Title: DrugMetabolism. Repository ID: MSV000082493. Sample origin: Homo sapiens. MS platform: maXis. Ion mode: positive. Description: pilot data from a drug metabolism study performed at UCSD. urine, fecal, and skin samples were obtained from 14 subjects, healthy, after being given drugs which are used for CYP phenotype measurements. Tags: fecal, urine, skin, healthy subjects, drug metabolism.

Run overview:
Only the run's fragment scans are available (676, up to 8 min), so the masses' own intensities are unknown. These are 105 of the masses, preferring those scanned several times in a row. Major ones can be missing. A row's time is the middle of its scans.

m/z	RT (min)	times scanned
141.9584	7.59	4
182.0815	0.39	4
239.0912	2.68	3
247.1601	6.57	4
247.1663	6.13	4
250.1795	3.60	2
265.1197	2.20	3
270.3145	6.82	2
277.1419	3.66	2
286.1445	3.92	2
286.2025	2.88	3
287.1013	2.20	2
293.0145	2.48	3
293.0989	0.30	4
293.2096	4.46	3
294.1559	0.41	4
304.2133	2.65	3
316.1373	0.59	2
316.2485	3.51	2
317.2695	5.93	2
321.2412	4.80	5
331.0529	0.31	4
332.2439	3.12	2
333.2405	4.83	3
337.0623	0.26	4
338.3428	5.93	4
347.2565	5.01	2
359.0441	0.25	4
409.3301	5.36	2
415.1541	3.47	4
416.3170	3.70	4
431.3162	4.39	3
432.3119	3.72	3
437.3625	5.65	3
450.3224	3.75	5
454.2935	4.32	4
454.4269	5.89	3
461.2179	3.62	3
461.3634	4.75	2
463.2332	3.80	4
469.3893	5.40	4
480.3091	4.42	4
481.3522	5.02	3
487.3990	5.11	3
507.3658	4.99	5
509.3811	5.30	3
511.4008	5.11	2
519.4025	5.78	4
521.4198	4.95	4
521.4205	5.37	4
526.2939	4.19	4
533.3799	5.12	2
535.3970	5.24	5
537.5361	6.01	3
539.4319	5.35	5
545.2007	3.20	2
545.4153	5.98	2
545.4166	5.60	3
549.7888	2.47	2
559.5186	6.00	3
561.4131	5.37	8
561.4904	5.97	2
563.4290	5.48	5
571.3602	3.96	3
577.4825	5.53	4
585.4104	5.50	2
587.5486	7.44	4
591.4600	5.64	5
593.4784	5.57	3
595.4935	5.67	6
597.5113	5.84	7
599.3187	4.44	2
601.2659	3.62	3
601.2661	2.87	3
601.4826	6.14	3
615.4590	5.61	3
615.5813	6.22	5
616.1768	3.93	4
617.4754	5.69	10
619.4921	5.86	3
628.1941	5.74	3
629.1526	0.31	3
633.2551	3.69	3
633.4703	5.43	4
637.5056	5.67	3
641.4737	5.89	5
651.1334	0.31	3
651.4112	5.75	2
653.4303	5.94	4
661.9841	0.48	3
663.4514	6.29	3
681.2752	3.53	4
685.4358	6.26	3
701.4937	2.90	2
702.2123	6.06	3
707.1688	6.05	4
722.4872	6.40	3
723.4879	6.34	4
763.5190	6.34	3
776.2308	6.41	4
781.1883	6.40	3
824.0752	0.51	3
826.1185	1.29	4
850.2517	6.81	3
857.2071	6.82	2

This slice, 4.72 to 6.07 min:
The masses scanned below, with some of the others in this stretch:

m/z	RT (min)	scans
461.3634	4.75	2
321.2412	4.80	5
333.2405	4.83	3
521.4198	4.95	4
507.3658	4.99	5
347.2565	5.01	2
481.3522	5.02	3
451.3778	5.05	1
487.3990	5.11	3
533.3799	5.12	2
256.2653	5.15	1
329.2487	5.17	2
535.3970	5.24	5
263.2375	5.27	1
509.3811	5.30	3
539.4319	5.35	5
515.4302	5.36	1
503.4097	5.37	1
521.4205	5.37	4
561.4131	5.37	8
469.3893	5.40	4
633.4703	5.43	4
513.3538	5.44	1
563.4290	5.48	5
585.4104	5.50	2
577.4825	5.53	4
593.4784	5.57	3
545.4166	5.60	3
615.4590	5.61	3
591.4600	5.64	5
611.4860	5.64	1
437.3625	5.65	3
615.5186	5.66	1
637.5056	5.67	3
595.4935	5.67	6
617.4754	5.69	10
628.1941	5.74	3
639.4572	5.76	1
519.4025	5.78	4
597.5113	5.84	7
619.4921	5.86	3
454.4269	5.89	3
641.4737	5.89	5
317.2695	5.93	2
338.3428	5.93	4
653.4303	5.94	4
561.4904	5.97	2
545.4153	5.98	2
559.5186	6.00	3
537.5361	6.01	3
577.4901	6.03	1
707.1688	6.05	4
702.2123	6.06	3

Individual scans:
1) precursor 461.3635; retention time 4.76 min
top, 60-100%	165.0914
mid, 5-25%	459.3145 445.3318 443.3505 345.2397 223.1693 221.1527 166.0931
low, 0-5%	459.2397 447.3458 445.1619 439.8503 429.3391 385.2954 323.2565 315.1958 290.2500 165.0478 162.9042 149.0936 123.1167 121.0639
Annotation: Best ion formula, uncertain: C29H49O4+.
Peak formulas, by exact mass: 165.0914 C10H13O2+; 221.1527 C14H21O2+; 223.1693 C14H23O2+; 323.2565 C20H35O3+; 345.2397 C22H33O3+; 443.3505 C29H47O3+ (loss of H2O); 445.3318 C28H45O4+ (loss of CH4)
Ranked candidates for C29H48O4 [M+H]+: 13'-carboxy-alpha-tocopherol, Cc1c(C)c2c(c(C)c1O)CCC(C)(CCCC(C)CCCC(C)CCCC(C)C(=O)O)O2 0.39; other 0.61

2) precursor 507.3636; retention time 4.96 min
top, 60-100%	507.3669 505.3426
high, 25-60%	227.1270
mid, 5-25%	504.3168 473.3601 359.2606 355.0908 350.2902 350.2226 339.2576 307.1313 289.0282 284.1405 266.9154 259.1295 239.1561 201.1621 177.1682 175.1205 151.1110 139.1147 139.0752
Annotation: Best ion formula, uncertain: C30H51O6+. A better scan would help confirm this.

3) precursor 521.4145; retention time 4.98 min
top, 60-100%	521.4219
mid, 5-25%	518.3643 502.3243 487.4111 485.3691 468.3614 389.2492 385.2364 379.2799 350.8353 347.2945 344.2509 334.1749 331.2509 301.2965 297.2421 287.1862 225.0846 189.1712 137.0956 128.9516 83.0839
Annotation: Best ion formula, uncertain: C32H57O5+. A better scan would help confirm this.

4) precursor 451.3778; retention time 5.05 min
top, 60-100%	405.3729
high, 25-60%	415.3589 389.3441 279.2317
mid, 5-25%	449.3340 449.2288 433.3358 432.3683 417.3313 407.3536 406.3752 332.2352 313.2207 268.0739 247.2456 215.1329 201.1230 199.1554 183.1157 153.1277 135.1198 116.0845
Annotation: Best ion formula, uncertain: C28H51O4+. Some main peaks are unassigned, so the spectrum may be mixed.

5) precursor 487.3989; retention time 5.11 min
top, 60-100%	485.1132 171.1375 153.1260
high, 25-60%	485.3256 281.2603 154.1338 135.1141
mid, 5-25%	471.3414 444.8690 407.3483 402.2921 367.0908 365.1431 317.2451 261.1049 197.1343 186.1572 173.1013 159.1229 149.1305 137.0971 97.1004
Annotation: Best ion formula, uncertain: C28H55O6+. A better scan would help confirm this. Some main peaks are unassigned, so the spectrum may be mixed.

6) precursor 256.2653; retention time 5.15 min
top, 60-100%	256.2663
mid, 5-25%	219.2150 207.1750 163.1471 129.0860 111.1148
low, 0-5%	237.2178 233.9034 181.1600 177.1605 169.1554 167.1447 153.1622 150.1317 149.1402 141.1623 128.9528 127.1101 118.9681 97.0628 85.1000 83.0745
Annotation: Unassigned.

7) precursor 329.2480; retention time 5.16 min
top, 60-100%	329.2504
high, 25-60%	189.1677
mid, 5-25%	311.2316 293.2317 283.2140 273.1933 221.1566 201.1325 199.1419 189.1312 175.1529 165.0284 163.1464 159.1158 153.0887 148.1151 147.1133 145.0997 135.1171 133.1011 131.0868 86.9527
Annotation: Small ions: 135.1171 C10H15+, 133.1011 C10H13+.

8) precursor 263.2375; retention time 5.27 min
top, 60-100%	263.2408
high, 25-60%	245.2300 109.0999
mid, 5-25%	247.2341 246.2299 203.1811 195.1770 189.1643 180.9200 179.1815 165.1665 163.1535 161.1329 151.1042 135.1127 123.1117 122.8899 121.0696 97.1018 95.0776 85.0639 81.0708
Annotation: Small ions: 97.1018 C7H13+, 81.0708 C6H9+.

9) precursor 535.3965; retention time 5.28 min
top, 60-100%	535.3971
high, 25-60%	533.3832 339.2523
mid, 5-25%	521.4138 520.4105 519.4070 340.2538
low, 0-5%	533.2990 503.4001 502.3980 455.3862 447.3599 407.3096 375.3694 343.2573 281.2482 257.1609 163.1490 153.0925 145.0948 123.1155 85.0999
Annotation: Small ions: 163.1490 C12H19+, 85.0999 C6H13+.

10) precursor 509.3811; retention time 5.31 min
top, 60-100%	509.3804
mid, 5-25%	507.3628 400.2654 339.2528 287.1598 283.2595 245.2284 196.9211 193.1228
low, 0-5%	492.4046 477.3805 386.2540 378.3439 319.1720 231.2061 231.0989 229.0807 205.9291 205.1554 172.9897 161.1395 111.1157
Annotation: Best ion formula, uncertain: C30H53O6+. A better scan would help confirm this.

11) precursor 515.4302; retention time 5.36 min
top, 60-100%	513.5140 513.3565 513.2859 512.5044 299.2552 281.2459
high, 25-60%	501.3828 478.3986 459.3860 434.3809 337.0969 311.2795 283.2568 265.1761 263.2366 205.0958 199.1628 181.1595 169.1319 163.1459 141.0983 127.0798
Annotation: Best ion formula, uncertain: C30H59O6+. A better scan would help confirm this. Some main peaks are unassigned, so the spectrum may be mixed.

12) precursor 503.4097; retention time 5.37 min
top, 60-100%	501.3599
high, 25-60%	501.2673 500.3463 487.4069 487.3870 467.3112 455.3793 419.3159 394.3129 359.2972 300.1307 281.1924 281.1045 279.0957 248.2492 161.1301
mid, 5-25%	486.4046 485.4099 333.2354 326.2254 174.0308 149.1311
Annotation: Best ion formula, uncertain: C32H55O4+. A better scan would help confirm this.

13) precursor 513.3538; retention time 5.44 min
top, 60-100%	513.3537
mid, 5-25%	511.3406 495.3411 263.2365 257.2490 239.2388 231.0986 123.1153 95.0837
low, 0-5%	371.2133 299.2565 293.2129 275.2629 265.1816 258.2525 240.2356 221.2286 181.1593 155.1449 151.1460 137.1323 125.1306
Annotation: Best ion formula, uncertain: C32H49O5+. A better scan would help confirm this.
Peak formulas, by exact mass: 95.0837 C7H11+; 123.1153 C9H15+; 125.1306 C9H17+; 137.1323 C10H17+; 151.1460 C11H19+; 181.1593 C12H21O+; 231.0986 C14H15O3+; 257.2490 C16H33O2+; 263.2365 C18H31O+; 293.2129 C18H29O3+; 299.2565 C18H35O3+; 495.3411 C32H47O4+ (loss of H2O); 513.3537 C32H49O5+ precursor

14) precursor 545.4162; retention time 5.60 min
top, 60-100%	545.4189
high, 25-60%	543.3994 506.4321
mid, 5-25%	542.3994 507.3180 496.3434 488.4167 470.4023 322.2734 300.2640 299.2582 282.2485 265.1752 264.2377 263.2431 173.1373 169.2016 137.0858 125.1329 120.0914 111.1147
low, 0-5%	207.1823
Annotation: Best ion formula, uncertain: C32H58NaO5+. This ion alone may not settle the call.

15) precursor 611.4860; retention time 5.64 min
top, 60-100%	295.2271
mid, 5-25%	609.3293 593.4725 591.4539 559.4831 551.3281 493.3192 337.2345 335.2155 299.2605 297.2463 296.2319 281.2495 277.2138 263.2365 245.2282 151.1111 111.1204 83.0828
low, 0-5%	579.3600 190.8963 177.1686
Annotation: Best ion formula, uncertain: C36H67O7+.
Peak formulas, by exact mass: 151.1111 C10H15O+; 263.2365 C18H31O+; 277.2138 C18H29O2+; 295.2271 C18H31O3+; 337.2345 C20H33O4+; 593.4725 C36H65O6+ (loss of H2O)

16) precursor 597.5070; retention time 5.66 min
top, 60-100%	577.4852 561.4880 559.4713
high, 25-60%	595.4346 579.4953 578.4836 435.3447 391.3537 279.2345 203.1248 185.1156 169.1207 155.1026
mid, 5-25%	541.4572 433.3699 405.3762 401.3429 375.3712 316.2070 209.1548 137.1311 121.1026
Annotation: Best ion formula, uncertain: C36H69O6+.

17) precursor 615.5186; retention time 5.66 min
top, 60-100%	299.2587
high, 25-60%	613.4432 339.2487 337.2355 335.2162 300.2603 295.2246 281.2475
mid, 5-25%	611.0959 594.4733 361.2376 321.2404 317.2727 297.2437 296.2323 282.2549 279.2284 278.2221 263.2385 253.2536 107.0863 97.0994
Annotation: Small ions: 107.0863 C8H11+, 97.0994 C7H13+.

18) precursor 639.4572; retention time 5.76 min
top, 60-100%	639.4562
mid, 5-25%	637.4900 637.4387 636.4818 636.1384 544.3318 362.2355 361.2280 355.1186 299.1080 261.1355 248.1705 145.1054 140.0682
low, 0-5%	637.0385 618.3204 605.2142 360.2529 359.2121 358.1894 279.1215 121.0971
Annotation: Best ion formula, uncertain: C38H64NaO6+. A better scan would help confirm this.

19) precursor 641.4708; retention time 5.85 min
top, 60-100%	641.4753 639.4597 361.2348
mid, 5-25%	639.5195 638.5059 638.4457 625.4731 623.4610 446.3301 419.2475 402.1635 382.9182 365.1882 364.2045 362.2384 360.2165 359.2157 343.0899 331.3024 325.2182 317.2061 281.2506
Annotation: Best ion formula, uncertain: C40H65O6+. A better scan would help confirm this.

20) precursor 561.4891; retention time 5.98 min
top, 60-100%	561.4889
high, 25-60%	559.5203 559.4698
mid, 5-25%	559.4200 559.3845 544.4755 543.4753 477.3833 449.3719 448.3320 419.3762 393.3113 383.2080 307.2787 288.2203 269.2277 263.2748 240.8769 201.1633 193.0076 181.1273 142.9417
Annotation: Best ion formula, uncertain: C36H65O4+. A better scan would help confirm this.

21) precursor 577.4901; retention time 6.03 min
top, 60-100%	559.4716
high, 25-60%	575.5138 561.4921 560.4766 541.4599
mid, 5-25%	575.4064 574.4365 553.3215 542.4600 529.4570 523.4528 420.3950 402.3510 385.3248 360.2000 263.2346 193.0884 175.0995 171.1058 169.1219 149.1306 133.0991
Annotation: Losses from the precursor: 3 H2O to 523.4528.

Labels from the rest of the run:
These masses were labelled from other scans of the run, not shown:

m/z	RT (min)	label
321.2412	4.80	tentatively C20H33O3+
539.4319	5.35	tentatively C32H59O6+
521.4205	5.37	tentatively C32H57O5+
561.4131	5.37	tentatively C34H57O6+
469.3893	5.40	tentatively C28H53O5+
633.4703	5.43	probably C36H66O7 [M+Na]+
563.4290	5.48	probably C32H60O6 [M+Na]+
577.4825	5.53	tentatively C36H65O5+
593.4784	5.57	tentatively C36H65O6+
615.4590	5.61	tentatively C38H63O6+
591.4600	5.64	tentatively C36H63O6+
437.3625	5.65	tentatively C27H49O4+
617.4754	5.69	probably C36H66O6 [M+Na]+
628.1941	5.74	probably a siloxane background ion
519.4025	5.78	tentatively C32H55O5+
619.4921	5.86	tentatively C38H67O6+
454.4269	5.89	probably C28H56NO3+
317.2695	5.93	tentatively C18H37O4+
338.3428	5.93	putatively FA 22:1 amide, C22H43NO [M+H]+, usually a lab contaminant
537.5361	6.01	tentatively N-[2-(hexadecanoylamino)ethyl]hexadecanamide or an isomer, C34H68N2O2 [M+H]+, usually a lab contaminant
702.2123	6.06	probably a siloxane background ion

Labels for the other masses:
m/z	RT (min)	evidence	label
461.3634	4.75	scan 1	tentatively C29H49O4+
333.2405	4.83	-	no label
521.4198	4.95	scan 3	tentatively C32H57O5+
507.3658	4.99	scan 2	tentatively C30H51O6+
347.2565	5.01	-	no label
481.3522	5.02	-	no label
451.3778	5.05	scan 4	tentatively C28H51O4+ (the spectrum may be mixed)
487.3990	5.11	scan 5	tentatively C28H55O6+ (the spectrum may be mixed)
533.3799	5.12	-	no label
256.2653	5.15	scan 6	no label
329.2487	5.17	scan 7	no label
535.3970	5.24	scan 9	no label
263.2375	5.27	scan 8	no label
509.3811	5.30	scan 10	tentatively C30H53O6+
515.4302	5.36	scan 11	tentatively C30H59O6+ (the spectrum may be mixed)
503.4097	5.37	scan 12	tentatively C32H55O4+
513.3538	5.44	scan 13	tentatively C32H49O5+
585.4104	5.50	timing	probably [M+2Na-H]+ of the molecule that gives 563.4290 (C32H60O6)
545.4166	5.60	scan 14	tentatively C32H58NaO5+
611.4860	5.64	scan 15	tentatively C36H67O7+
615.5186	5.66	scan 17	no label
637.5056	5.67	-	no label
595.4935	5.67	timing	probably [M+H]+ of the molecule that gives 617.4754 (C36H66O6)
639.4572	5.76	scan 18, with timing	tentatively C38H64NaO6+, though it may just be [M+2Na-H]+ of the molecule that gives 617.4754 (C36H66O6)
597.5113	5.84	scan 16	tentatively C36H69O6+
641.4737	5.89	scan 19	tentatively C40H65O6+
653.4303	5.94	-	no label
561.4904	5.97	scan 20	tentatively C36H65O4+
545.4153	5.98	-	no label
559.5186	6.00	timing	probably [M+Na]+ of the molecule that gives 537.5361 (tentatively N-[2-(hexadecanoylamino)ethyl]hexadecanamide or an isomer), usually a lab contaminant
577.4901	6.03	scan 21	no label
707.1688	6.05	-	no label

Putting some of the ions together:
- At 5.48 min, 2 masses probably come from one molecule, C32H60O6: 563.4290 [M+Na]+ and 585.4104 [M+2Na-H]+.
- At 5.69 min, 2 masses probably come from one molecule, C36H66O6: 617.4754 [M+Na]+ and 595.4935 [M+H]+.
- At 6.01 min, 2 masses probably come from one molecule, tentatively N-[2-(hexadecanoylamino)ethyl]hexadecanamide or an isomer (C34H68N2O2), usually a lab contaminant: 537.5361 [M+H]+ and 559.5186 [M+Na]+.